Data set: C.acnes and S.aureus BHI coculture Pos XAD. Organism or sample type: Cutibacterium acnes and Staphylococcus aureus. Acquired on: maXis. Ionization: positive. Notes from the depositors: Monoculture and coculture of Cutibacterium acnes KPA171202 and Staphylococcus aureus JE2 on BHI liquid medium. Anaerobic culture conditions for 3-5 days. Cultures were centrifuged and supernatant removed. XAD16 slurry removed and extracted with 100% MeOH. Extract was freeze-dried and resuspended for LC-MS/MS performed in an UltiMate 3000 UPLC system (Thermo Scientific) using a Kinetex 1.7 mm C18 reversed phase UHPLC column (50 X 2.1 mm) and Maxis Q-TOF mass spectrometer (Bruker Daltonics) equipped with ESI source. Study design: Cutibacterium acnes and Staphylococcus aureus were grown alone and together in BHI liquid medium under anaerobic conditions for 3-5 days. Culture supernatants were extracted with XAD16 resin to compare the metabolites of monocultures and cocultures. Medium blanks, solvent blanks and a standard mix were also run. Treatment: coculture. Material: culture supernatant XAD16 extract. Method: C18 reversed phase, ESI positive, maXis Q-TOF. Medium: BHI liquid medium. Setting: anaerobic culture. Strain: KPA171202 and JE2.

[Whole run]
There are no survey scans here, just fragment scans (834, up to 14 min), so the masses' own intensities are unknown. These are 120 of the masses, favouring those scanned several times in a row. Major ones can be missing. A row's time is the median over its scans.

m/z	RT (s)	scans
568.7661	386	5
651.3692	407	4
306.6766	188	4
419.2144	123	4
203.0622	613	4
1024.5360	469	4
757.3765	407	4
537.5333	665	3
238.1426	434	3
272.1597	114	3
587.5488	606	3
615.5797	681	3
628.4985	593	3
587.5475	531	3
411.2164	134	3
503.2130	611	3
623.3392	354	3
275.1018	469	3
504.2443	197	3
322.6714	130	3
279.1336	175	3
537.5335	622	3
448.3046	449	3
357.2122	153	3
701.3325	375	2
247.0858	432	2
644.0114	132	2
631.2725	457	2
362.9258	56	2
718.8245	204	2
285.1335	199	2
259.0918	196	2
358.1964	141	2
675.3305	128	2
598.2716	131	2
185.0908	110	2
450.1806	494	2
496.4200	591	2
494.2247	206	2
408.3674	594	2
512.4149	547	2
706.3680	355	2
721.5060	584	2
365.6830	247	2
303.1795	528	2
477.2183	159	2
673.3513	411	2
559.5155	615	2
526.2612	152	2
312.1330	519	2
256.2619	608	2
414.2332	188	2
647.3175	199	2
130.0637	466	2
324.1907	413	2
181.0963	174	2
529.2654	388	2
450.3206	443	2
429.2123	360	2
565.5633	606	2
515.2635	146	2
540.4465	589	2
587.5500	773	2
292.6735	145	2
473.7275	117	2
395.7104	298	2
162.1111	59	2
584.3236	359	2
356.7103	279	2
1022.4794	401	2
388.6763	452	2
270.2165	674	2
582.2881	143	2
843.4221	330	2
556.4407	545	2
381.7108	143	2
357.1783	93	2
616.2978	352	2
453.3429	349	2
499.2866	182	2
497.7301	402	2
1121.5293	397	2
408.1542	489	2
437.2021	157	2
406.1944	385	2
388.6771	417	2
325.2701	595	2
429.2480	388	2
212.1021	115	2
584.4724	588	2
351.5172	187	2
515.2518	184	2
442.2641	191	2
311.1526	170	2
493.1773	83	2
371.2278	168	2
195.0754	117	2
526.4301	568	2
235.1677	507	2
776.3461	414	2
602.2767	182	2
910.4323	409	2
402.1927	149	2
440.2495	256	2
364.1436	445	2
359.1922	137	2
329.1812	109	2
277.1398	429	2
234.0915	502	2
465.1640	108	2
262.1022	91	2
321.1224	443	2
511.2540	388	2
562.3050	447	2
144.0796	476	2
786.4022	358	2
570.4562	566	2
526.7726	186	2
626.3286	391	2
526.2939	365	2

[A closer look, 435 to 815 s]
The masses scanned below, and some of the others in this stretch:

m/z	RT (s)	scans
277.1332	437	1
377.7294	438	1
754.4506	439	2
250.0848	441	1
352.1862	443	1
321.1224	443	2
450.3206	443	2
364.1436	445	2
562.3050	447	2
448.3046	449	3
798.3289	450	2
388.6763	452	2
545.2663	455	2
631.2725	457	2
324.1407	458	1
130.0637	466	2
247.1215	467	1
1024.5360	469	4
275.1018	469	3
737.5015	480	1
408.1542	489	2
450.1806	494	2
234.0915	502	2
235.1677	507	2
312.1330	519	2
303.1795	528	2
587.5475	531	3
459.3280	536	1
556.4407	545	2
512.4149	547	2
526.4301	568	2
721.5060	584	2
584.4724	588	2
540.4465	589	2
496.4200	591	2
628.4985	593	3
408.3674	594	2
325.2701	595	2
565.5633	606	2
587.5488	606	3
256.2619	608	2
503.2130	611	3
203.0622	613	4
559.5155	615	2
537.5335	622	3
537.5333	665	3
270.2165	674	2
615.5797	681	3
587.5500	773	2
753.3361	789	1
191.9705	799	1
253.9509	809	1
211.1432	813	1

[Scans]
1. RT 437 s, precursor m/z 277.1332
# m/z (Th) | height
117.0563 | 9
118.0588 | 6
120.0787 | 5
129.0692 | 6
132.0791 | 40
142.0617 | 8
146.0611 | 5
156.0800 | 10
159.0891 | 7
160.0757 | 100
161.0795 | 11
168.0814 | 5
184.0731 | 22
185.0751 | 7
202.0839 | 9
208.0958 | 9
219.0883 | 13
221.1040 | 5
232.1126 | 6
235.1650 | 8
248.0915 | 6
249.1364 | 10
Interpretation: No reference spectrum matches. No formula scored well. Fragments with one fitting formula: 156.0800 C11H10N+, 129.0692 C10H9+.

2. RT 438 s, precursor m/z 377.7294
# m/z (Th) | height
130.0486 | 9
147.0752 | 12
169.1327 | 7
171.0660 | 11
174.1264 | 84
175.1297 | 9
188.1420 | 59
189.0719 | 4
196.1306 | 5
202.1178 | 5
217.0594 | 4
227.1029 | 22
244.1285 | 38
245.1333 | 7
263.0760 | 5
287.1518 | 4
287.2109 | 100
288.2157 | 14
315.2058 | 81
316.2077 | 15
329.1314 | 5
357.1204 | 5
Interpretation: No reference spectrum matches. No formula scored well. Fragments with one fitting formula: 174.1264 C12H16N+, 169.1327 C9H17N2O+, 147.0752 C5H11N2O3+, 130.0486 C5H8NO3+.

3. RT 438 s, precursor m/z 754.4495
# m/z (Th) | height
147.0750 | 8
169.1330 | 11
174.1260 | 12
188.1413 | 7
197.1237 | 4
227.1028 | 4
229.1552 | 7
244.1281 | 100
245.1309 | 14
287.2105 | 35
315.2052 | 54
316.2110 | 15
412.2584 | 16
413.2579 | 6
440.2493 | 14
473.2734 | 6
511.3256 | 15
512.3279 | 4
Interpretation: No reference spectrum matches. No formula scored well. Fragments with one fitting formula: 174.1260 C12H16N+, 169.1330 C9H17N2O+, 147.0750 C5H11N2O3+.

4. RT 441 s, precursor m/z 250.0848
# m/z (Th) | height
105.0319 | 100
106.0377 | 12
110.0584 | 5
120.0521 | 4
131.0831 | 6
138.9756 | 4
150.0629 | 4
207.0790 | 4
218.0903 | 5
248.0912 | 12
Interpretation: Best ion formula, uncertain: C16H12NO2+. This scan alone may not settle the call.
Peaks: m/z 105.0319 C7H5O+; m/z 207.0790 C15H11O+

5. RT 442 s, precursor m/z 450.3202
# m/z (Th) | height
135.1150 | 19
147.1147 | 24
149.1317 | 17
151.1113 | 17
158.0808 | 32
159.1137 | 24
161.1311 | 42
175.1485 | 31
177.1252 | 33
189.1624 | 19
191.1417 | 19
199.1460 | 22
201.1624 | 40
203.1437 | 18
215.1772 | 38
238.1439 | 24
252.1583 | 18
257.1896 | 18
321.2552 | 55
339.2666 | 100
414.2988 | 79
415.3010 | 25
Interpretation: Tentatively Glycoursodeoxycholic acid, CC(CCC(=O)NCC(=O)O)C1CCC2C3C(O)CC4CC(O)CCC4(C)C3CCC12C (C26H43NO5, [M+H]+). Class: Steroids and steroid derivatives.
Chance of each structure for C26H43NO5 [M+H]+: Glycoursodeoxycholic acid, CC(CCC(=O)NCC(=O)O)C1CCC2C3C(O)CC4CC(O)CCC4(C)C3CCC12C (65%); glycodeoxycholic acid, CC(CCC(=O)NCC(=O)O)C1CCC2C3CCC4CC(O)CCC4(C)C3CC(O)C12C (3%); something else (32%)
Peaks: m/z 149.1317 C11H17+; m/z 151.1113 C10H15O+; m/z 158.0808 C7H12NO3+; m/z 161.1311 C12H17+; m/z 189.1624 C14H21+; m/z 191.1417 C13H19O+; m/z 199.1460 C15H19+; m/z 201.1624 C15H21+; m/z 215.1772 C16H23+; m/z 252.1583 C14H22NO3+; m/z 321.2552 C24H33+; m/z 339.2666 C24H35O+; m/z 414.2988 C26H40NO3+

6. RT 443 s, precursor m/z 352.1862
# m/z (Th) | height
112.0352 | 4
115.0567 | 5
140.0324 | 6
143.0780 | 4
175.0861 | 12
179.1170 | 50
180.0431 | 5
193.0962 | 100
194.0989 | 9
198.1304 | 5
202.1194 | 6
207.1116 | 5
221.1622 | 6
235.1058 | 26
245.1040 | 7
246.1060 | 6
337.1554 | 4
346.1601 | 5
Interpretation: Best ion formula, uncertain: C17H26N3O5+.
Peaks: m/z 140.0324 C6H6NO3+; m/z 175.0861 C10H11N2O+; m/z 179.1170 C10H15N2O+; m/z 193.0962 C10H13N2O2+; m/z 207.1116 C11H15N2O2+; m/z 235.1058 C12H15N2O3+; m/z 246.1060 C9H16N3O5+

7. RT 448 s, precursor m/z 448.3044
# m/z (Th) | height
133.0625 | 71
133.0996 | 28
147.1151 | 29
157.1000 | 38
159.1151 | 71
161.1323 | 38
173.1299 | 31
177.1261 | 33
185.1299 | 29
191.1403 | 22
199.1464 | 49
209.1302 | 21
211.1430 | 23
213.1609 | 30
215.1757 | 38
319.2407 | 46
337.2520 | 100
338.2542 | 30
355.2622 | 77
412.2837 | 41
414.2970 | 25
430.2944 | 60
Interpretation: C26H42NO5+; most likely C26H41NO5 as [M+H]+. No structure assigned. Class: Steroids and steroid derivatives.
Peaks: m/z 133.0996 C10H13+; m/z 147.1151 C11H15+; m/z 157.1000 C12H13+; m/z 159.1151 C12H15+; m/z 161.1323 C12H17+; m/z 177.1261 C12H17O+; m/z 199.1464 C15H19+; m/z 319.2407 C24H31+; m/z 337.2520 C24H33O+; m/z 355.2622 C24H35O2+; m/z 412.2837 C26H38NO3+; m/z 430.2944 C26H40NO4+

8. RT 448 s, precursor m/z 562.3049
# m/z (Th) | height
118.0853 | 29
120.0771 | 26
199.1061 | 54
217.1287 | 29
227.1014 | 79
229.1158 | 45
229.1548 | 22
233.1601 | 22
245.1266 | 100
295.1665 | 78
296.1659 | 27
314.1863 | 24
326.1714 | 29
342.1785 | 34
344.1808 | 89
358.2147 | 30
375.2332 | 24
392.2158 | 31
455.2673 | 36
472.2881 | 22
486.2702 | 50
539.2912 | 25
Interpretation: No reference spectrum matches. No formula scored well. Fragments with one fitting formula: 118.0853 C5H12NO2+.

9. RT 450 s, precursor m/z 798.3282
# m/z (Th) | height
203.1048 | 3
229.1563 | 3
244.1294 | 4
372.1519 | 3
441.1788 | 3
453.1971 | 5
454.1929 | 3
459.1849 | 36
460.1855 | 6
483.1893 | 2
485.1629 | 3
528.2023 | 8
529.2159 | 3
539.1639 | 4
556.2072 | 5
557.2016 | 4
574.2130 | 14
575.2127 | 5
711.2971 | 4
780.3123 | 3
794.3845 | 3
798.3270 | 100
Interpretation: Best ion formula, uncertain: C35H49N7NaO13+. Another ion of the same compound would help confirm this.
Peaks: m/z 203.1048 C13H15O2+; m/z 539.1639 C27H27N2O10+; m/z 711.2971 C34H43N6O11+; m/z 780.3123 C35H47N7NaO12+; m/z 798.3270 precursor

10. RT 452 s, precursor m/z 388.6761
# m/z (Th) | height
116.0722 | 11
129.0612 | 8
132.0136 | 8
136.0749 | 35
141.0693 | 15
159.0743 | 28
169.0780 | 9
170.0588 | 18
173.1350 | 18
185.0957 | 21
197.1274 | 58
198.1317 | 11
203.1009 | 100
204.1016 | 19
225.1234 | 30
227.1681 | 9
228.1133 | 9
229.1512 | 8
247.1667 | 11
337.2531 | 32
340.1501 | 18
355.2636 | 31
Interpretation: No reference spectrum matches. No formula scored well. Fragments with one fitting formula: 141.0693 C11H9+, 136.0749 C8H10NO+. Possible markers: 136.0749 (tyrosine immonium).

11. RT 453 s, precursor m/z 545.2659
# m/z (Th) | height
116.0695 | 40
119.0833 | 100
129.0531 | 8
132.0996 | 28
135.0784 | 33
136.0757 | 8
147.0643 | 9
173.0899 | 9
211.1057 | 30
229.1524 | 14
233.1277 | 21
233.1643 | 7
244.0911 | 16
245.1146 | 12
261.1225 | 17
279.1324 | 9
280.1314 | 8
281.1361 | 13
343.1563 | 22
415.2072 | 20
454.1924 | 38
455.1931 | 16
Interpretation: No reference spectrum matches. No formula scored well. Fragments with one fitting formula: 147.0643 C6H11O4+, 116.0695 C5H10NO2+.

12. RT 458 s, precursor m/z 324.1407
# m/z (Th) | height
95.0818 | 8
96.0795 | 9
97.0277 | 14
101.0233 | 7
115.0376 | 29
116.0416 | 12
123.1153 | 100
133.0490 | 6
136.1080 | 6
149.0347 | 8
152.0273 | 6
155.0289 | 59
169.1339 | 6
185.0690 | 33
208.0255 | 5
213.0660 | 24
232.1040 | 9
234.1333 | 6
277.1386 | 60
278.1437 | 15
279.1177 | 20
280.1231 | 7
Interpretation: C14H23NNaO6+; most likely C14H23NO6 as [M+Na]+. No structure assigned.

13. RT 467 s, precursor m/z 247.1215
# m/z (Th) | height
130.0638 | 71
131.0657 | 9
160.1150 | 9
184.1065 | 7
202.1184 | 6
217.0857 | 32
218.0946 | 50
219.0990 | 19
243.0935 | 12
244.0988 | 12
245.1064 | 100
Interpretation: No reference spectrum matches. Ranked ion formulas (unconfirmed): C17H15N2+ 0.35.

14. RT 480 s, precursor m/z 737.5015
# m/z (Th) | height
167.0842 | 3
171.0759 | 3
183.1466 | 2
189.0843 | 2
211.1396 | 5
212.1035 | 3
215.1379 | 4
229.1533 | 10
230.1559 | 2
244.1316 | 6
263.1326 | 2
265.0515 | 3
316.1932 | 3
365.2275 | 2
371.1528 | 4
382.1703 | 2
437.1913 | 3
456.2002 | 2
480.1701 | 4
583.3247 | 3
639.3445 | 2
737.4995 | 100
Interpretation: Best ion formula, uncertain: C36H74NaO13+. Another ion of the same compound would help confirm this.

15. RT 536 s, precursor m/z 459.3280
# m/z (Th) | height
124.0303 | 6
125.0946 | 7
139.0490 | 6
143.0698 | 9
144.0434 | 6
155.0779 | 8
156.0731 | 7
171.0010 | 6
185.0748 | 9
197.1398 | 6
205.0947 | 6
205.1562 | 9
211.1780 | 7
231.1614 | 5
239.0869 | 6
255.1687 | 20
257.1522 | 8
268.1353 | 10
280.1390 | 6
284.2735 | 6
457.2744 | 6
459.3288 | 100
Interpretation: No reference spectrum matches. No formula scored well. Fragments with one fitting formula: 143.0698 C7H11O3+, 139.0490 C6H7N2O2+.

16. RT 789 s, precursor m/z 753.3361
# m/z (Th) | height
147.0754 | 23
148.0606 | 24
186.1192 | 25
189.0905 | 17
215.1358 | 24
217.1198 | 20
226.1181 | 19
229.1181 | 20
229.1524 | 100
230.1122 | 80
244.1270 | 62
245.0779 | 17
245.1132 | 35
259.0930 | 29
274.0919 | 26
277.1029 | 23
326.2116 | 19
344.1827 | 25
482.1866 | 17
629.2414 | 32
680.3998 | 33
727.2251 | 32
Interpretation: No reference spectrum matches. No formula scored well. Fragments with one fitting formula: 148.0606 C6H6N5+, 147.0754 C5H11N2O3+.

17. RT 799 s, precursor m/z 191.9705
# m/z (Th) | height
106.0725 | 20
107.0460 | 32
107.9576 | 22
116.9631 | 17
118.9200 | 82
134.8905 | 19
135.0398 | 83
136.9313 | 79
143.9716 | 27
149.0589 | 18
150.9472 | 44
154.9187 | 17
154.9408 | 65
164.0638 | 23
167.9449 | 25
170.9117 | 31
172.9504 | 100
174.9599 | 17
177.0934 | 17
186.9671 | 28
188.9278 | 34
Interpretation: Reads as inorganic or metal-containing ion.

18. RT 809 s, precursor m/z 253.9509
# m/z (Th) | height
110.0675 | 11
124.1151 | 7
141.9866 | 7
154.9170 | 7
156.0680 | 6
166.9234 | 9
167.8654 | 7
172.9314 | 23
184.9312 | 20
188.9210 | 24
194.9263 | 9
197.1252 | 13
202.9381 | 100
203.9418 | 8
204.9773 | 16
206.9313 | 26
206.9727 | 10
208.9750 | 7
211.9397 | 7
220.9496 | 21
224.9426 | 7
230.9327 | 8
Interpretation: Reads as inorganic or metal-containing ion.

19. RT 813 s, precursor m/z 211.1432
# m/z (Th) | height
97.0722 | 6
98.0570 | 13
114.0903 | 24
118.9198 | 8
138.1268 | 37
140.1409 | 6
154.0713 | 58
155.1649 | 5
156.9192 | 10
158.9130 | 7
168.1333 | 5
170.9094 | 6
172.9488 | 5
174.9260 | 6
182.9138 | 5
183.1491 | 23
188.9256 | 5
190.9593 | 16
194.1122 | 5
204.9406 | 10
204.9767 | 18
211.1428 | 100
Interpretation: Best ion formula, uncertain: C11H19N2O2+.

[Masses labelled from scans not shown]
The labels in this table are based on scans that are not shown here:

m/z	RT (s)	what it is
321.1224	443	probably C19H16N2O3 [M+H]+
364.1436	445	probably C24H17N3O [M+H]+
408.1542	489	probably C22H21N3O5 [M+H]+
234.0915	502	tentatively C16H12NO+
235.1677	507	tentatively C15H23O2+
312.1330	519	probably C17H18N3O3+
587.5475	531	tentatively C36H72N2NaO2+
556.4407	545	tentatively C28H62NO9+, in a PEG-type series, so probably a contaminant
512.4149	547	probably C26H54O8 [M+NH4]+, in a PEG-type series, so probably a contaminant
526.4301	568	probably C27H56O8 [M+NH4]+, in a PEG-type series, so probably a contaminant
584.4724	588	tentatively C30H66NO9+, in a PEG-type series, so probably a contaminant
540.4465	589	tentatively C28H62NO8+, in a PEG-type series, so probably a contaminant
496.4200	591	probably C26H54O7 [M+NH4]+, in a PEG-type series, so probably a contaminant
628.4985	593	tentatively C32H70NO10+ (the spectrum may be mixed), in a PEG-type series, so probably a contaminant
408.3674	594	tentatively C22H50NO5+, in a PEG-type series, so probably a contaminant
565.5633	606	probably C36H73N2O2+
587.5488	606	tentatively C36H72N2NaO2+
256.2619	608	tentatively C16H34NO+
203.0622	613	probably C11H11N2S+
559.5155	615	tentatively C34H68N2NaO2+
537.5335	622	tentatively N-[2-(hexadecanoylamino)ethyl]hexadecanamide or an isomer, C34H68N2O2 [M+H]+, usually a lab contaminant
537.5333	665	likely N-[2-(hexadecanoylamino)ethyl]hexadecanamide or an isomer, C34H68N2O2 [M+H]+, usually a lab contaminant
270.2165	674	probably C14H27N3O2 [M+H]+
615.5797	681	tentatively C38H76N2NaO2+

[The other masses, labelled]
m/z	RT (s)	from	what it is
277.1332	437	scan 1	unknown
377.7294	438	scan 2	unknown
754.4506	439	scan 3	unknown
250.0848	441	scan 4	tentatively C16H12NO2+
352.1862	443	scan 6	tentatively C17H26N3O5+
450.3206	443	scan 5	tentatively Glycoursodeoxycholic acid, C26H43NO5 [M+H]+
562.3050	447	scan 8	unknown
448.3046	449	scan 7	probably C26H41NO5 [M+H]+
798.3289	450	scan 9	tentatively C35H49N7NaO13+
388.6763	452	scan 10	unknown
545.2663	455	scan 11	unknown
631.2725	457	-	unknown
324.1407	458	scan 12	probably C14H23NO6 [M+Na]+
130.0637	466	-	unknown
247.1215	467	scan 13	unknown
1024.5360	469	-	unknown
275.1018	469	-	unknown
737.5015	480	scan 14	tentatively C36H74NaO13+
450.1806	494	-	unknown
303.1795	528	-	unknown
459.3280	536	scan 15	unknown
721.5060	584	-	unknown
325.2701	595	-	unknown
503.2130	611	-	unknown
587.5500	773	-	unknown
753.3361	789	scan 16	unknown
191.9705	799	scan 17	probably an inorganic or metal-containing ion
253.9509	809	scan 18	probably an inorganic or metal-containing ion
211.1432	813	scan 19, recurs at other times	tentatively C11H19N2O2+ (perhaps background, or a peak's tail)